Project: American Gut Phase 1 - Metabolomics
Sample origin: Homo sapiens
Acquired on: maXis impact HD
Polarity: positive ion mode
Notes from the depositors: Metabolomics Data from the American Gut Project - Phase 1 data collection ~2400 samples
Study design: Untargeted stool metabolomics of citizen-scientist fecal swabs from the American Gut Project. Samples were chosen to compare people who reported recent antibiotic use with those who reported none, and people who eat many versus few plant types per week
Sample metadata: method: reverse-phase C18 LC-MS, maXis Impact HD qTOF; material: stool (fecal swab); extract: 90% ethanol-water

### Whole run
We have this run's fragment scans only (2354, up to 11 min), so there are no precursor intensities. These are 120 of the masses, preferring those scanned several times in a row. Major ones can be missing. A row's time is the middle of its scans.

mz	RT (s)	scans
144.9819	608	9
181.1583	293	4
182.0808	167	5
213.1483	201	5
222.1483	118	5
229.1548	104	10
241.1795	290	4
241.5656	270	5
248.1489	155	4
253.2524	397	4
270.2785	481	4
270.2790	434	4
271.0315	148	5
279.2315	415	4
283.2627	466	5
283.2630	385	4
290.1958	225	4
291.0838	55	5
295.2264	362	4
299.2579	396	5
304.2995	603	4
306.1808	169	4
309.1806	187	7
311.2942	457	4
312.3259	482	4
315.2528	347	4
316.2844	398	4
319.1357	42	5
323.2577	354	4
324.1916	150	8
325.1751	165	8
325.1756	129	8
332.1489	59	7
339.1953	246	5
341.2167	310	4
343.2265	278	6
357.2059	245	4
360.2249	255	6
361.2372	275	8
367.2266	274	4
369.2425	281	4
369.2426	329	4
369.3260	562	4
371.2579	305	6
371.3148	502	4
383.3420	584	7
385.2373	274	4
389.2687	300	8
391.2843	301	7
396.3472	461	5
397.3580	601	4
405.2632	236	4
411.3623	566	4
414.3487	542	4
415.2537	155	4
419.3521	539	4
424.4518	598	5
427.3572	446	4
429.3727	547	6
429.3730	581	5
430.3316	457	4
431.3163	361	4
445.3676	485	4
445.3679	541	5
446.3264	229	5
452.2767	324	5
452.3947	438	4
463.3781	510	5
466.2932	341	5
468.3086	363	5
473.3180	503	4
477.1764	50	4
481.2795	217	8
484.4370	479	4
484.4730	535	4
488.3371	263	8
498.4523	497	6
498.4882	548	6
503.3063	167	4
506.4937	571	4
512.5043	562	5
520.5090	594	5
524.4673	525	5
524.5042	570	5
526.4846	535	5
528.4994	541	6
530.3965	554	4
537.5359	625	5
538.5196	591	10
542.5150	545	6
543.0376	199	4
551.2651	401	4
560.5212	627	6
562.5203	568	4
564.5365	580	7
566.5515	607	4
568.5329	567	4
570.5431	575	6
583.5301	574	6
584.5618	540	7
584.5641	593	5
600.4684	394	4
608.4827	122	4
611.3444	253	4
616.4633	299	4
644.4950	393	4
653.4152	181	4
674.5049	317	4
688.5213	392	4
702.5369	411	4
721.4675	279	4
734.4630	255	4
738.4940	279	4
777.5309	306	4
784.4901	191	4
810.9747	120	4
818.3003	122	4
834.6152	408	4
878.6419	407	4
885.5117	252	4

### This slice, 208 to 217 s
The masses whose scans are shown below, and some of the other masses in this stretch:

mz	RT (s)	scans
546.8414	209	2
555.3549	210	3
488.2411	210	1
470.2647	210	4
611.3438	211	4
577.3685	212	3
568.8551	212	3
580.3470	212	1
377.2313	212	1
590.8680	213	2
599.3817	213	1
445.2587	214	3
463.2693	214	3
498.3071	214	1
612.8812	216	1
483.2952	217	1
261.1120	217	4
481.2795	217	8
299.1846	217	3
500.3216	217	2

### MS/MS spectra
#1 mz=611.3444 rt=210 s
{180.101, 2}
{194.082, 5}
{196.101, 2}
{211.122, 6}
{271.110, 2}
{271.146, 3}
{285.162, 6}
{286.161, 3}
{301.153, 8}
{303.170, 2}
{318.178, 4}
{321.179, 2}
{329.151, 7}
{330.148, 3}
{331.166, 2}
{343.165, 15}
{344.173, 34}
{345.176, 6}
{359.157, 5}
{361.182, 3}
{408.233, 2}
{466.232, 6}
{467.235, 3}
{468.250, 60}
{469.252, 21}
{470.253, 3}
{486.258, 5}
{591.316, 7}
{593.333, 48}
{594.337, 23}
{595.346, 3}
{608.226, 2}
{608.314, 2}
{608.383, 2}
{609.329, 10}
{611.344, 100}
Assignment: C33H47N4O7+; most likely C33H46N4O7 as [M+H]+. No structure assigned. (p = 0.96).
Structure candidates for C33H46N4O7 [M+H]+, most likely first: CCC1C(C=C2NC(Cc3[nH]c(CC4NC(=O)C(C(C)O)=C4C)c(C)c3CCC(=O)O)=C(CCC(=O)O)C2C)NC(=O)C1C 6%; CC=C1C(O)NC(Cc2[nH]c(C=c3[nH]c(=C(O)C4NC(=O)C(C)C4CC)c(C)c3CCC(=O)O)c(CCC(=O)O)c2C)C1C 6%; none of these 88%
Peak formulas, by exact mass: 611.344 C33H47N4O7+ precursor; 593.333 C33H45N4O6+; 486.258 C26H36N3O6+; 466.232 C26H32N3O5+; 359.157 C14H23N4O7+; 344.173 C19H24N2O4+•; 343.165 C19H23N2O4+; 330.148 C22H20NO2+; 329.151 C21H19N3O+•; 301.153 C17H21N2O3+; 286.161 C9H24N3O7+; 211.122 C14H15N2+

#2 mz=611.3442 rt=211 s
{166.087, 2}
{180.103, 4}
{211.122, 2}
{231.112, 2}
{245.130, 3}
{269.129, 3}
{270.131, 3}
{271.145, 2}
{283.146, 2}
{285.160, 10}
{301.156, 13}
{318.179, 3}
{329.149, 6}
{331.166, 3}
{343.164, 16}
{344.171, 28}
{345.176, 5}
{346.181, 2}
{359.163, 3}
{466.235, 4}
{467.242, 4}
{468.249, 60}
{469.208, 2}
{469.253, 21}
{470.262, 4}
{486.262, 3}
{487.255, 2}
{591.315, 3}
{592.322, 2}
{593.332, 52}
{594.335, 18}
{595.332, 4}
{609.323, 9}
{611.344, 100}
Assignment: C33H47N4O7+; most likely C33H46N4O7 as [M+H]+. No structure assigned. (p = 0.97).
Structure candidates for C33H46N4O7 [M+H]+, most likely first: CCC1C(C=C2NC(Cc3[nH]c(CC4NC(=O)C(C(C)O)=C4C)c(C)c3CCC(=O)O)=C(CCC(=O)O)C2C)NC(=O)C1C 6%; CC=C1C(O)NC(Cc2[nH]c(C=c3[nH]c(=C(O)C4NC(=O)C(C)C4CC)c(C)c3CCC(=O)O)c(CCC(=O)O)c2C)C1C 6%; none of these 88%
Peak formulas, by exact mass: 611.344 C33H47N4O7+ precursor; 593.332 C33H45N4O6+; 486.262 C31H36NO4+; 468.249 C26H34N3O5+; 467.242 C28H35O6+; 359.163 C24H23O3+; 344.171 C16H26NO7+; 343.164 C19H23N2O4+; 331.166 C18H23N2O4+; 329.149 C18H21N2O4+; 301.156 C20H19N3+•; 285.160 C17H21N2O2+; 269.129 C16H17N2O2+

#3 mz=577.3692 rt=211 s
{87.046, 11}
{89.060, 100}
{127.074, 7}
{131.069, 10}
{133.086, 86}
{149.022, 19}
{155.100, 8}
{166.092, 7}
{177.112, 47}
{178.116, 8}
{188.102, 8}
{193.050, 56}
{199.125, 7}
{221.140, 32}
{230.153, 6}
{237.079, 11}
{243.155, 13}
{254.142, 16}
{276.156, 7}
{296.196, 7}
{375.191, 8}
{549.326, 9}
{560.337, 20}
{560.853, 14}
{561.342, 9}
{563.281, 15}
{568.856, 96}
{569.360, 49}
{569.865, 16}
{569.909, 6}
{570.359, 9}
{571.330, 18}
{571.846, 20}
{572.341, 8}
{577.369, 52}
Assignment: Fragments with one fitting formula: 133.086 C6H13O3+, 89.060 C4H9O2+. Possible markers: 133.086 (polyethylene glycol unit), 89.060 (polyethylene glycol unit).

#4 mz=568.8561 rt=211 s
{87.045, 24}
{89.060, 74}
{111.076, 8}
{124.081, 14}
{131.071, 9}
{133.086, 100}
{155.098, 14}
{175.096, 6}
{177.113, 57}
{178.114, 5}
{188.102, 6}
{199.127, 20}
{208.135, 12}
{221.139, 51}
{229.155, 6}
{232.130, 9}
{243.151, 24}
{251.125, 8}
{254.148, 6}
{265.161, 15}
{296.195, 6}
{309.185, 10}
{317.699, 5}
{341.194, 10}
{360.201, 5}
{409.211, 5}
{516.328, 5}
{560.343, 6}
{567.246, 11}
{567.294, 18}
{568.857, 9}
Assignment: Fragments with one fitting formula: 133.086 C6H13O3+, 131.071 C6H11O3+. Possible markers: 133.086 (polyethylene glycol unit).

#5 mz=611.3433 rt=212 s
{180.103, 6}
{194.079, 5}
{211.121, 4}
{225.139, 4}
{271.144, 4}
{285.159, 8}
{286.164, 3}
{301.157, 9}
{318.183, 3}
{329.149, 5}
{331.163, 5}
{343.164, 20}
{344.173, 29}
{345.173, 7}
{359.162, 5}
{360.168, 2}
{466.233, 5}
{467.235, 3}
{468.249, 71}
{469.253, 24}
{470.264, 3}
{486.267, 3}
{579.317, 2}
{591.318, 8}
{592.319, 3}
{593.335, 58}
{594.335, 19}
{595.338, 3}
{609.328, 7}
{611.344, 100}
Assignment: C33H47N4O7+; most likely C33H46N4O7 as [M+H]+. No structure assigned. (p = 0.96). Class: Tetrapyrroles and derivatives.
Structure candidates for C33H46N4O7 [M+H]+, most likely first: CCC1C(C=C2NC(Cc3[nH]c(CC4NC(=O)C(C(C)O)=C4C)c(C)c3CCC(=O)O)=C(CCC(=O)O)C2C)NC(=O)C1C 6%; CC=C1C(O)NC(Cc2[nH]c(C=c3[nH]c(=C(O)C4NC(=O)C(C)C4CC)c(C)c3CCC(=O)O)c(CCC(=O)O)c2C)C1C 6%; none of these 88%
Peak formulas, by exact mass: 611.344 C33H47N4O7+ precursor; 593.335 C33H45N4O6+; 470.264 C26H36N3O5+; 468.249 C26H34N3O5+; 466.233 C26H32N3O5+; 344.173 C19H24N2O4+•; 343.164 C19H23N2O4+; 329.149 C18H21N2O4+; 301.157 C20H19N3+•; 285.159 C17H21N2O2+; 271.144 C16H19N2O2+; 225.139 C15H17N2+

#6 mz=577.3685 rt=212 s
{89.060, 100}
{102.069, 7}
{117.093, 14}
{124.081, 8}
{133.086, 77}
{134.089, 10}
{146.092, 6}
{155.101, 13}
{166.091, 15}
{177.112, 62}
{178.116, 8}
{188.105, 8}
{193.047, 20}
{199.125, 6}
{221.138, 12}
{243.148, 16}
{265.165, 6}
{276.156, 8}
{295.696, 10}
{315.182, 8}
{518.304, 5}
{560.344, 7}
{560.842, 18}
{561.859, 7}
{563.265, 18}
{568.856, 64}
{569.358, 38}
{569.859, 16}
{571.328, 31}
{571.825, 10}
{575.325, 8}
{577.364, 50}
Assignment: Fragments with one fitting formula: 146.092 C5H12N3O2+, 133.086 C6H13O3+, 89.060 C4H9O2+. Possible markers: 133.086 (polyethylene glycol unit), 89.060 (polyethylene glycol unit).

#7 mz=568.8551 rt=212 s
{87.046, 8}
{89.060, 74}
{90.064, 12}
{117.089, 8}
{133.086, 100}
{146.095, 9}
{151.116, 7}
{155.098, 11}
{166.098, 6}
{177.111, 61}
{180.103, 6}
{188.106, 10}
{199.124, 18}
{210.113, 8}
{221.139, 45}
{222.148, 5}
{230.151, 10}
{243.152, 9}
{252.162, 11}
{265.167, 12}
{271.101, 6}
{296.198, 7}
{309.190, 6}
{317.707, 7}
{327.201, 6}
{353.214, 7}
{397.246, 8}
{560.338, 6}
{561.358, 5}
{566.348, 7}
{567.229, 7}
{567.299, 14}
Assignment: Fragments with one fitting formula: 133.086 C6H13O3+, 89.060 C4H9O2+. Possible markers: 133.086 (polyethylene glycol unit), 89.060 (polyethylene glycol unit).

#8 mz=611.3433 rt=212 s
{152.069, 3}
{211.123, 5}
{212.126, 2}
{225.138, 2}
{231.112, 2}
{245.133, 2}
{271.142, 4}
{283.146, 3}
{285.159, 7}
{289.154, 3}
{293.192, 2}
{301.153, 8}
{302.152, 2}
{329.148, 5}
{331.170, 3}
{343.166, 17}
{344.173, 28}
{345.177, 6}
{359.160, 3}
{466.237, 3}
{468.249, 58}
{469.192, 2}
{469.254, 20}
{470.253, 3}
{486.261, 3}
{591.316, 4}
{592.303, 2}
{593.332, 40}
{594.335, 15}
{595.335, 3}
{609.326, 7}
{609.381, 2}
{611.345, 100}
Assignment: C33H47N4O7+; most likely C33H46N4O7 as [M+H]+. No structure assigned. (p = 0.96). Class: Tetrapyrroles and derivatives.
Structure candidates for C33H46N4O7 [M+H]+, most likely first: CCC1C(C=C2NC(Cc3[nH]c(CC4NC(=O)C(C(C)O)=C4C)c(C)c3CCC(=O)O)=C(CCC(=O)O)C2C)NC(=O)C1C 6%; CC=C1C(O)NC(Cc2[nH]c(C=c3[nH]c(=C(O)C4NC(=O)C(C)C4CC)c(C)c3CCC(=O)O)c(CCC(=O)O)c2C)C1C 6%; none of these 88%
Peak formulas, by exact mass: 611.345 C33H47N4O7+ precursor; 593.332 C33H45N4O6+; 468.249 C26H34N3O5+; 466.237 C31H32NO3+; 359.160 C19H23N2O5+; 344.173 C19H24N2O4+•; 343.166 C19H23N2O4+; 331.170 C23H23O2+; 329.148 C18H21N2O4+; 301.153 C17H21N2O3+; 289.154 C16H21N2O3+; 285.159 C17H21N2O2+; 225.138 C15H17N2+; 211.123 C14H15N2+

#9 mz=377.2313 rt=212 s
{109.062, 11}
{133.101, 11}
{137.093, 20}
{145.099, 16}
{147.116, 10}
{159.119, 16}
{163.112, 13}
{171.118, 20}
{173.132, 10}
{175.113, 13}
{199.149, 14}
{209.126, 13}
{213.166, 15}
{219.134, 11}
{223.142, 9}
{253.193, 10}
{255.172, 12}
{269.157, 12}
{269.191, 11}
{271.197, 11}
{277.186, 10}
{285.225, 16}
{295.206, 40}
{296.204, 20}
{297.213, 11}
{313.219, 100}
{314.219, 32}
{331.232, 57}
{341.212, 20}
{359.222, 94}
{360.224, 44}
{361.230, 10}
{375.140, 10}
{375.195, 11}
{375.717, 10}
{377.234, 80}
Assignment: The ion is C22H33O5+.

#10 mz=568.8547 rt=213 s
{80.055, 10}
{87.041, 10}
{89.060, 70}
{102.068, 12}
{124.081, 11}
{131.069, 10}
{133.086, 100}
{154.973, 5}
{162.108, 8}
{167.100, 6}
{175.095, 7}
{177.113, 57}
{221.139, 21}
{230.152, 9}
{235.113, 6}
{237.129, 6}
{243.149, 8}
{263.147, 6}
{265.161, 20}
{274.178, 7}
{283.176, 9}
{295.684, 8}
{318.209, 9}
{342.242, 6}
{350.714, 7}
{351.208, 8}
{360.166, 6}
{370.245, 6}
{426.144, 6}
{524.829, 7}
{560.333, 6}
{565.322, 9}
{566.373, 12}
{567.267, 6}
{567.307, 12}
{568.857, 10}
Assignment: Fragments with one fitting formula: 133.086 C6H13O3+, 89.060 C4H9O2+. Possible markers: 133.086 (polyethylene glycol unit), 89.060 (polyethylene glycol unit).

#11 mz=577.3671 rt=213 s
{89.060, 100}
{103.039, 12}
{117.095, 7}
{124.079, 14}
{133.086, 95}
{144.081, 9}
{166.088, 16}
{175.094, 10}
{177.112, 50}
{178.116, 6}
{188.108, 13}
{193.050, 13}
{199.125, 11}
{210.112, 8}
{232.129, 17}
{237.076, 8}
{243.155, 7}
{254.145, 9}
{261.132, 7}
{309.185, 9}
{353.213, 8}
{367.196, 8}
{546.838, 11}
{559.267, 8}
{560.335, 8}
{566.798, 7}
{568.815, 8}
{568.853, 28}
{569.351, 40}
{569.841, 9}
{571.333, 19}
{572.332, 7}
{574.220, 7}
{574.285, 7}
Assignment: Fragments with one fitting formula: 144.081 C10H10N+, 133.086 C6H13O3+, 103.039 C4H7O3+, 89.060 C4H9O2+. Possible markers: 133.086 (polyethylene glycol unit), 89.060 (polyethylene glycol unit).

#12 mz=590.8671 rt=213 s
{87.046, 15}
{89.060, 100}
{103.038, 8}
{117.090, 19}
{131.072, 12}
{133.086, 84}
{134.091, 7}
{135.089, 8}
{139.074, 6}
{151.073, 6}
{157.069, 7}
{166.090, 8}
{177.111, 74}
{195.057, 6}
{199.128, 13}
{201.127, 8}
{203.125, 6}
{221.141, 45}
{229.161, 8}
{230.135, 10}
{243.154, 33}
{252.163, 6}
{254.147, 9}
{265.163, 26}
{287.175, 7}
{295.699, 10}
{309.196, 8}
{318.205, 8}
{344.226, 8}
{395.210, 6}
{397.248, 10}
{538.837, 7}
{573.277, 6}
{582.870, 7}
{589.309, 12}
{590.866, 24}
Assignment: Fragments with one fitting formula: 133.086 C6H13O3+, 103.038 C4H7O3+, 89.060 C4H9O2+. Possible markers: 133.086 (polyethylene glycol unit), 89.060 (polyethylene glycol unit).

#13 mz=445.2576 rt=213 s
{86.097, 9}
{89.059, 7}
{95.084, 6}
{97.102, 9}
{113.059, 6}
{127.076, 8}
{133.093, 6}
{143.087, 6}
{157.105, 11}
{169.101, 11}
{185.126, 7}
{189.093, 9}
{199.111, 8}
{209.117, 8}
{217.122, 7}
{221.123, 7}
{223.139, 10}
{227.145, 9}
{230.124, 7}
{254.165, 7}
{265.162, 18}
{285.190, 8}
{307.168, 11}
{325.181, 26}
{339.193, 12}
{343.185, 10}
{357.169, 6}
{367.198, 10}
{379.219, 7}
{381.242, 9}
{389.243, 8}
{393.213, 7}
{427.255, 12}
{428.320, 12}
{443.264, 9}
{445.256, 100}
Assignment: Mass differences fit CH2O2 + H2O to 381.242. Fragments with one fitting formula: 169.101 C13H13+, 89.059 C4H9O2+, 86.097 C5H12N+. Possible markers: 89.059 (polyethylene glycol unit), 86.097 (leucine or isoleucine immonium).

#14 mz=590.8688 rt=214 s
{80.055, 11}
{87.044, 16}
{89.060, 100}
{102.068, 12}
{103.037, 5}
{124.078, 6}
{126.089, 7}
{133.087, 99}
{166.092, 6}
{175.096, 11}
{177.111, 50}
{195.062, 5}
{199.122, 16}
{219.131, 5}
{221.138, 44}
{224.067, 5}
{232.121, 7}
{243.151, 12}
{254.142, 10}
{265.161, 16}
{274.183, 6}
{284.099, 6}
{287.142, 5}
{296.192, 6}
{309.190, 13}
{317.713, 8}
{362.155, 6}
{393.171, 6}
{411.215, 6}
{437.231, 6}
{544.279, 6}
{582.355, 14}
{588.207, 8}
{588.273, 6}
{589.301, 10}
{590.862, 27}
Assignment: Fragments with one fitting formula: 89.060 C4H9O2+, 87.044 C4H7O2+. Possible markers: 89.060 (polyethylene glycol unit).

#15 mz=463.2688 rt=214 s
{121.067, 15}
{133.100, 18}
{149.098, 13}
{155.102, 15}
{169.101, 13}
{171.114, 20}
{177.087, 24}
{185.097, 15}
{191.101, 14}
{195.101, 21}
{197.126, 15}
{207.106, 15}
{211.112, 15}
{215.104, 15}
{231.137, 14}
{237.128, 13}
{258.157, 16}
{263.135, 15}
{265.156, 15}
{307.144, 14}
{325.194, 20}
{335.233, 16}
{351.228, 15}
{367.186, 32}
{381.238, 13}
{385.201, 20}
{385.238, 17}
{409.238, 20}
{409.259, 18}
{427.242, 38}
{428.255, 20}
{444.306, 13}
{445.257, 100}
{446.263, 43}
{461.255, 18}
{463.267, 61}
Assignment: Best ion formula, uncertain: C26H39O7+.

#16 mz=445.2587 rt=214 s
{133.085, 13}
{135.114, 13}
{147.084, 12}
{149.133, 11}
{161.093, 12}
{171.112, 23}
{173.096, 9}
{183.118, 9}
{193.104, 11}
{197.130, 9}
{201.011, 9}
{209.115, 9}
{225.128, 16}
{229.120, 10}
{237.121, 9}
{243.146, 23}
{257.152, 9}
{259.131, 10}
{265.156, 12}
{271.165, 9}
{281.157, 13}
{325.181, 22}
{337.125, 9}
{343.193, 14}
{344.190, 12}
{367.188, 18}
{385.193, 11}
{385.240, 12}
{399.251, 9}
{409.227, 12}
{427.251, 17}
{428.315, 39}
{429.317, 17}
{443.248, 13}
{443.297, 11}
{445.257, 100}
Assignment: Best ion formula, uncertain: C26H37O6+. A better scan would help confirm this.

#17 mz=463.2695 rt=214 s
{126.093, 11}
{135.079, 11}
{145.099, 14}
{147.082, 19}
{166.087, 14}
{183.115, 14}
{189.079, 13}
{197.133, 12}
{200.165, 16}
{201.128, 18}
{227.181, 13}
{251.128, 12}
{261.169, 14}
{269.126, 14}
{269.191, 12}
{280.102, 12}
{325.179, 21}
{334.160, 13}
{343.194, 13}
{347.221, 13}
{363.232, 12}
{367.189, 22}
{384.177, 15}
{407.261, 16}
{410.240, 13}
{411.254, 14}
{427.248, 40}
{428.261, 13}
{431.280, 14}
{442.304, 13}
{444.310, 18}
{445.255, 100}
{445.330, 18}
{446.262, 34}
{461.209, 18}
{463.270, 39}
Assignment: Best ion formula, uncertain: C26H39O7+. A better scan would help confirm this. Some main peaks are unassigned, so the spectrum may be mixed.

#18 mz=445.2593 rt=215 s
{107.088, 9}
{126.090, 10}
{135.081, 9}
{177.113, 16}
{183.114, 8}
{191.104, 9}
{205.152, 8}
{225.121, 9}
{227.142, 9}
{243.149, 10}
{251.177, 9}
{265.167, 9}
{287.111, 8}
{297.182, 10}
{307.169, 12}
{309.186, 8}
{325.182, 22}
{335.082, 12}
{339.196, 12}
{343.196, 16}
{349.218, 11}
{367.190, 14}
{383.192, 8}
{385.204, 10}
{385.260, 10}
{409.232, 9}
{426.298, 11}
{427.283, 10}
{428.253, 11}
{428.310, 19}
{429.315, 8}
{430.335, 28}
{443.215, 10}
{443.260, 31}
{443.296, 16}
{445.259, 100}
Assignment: Best ion formula, uncertain: C26H37O6+. A better scan would help confirm this.

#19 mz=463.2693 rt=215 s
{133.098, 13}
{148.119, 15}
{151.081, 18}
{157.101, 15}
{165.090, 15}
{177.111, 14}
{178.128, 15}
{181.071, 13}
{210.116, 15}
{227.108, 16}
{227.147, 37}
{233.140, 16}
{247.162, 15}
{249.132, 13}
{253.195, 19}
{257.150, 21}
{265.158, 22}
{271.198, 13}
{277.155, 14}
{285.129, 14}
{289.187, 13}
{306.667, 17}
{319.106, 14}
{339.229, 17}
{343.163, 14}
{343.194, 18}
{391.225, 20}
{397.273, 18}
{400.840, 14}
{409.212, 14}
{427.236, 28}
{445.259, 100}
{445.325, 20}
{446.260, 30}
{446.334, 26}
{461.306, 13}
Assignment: Best ion formula, uncertain: C26H39O7+. A better scan would help confirm this. Some main peaks are unassigned, so the spectrum may be mixed.

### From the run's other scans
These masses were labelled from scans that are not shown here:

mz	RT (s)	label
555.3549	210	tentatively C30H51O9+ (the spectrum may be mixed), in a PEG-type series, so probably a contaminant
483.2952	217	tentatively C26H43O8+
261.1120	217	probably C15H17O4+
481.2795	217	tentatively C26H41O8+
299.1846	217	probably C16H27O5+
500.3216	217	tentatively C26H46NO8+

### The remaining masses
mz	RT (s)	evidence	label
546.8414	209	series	likely an ethoxylated polymer, in a series with steps of C2H4O
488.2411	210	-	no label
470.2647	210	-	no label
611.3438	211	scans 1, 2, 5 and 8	probably C33H46N4O7 [M+H]+
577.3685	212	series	likely an ethoxylated polymer, in a series with steps of C2H4O
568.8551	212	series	likely an ethoxylated polymer, in a series with steps of C2H4O
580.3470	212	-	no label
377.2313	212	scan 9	probably C22H33O5+
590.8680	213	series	likely an ethoxylated polymer, in a series with steps of C2H4O
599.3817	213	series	likely an ethoxylated polymer, in a series with steps of C2H4O
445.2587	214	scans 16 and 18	tentatively C26H37O6+
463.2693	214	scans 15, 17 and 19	tentatively C26H39O7+
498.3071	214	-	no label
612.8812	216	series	likely an ethoxylated polymer, in a series with steps of C2H4O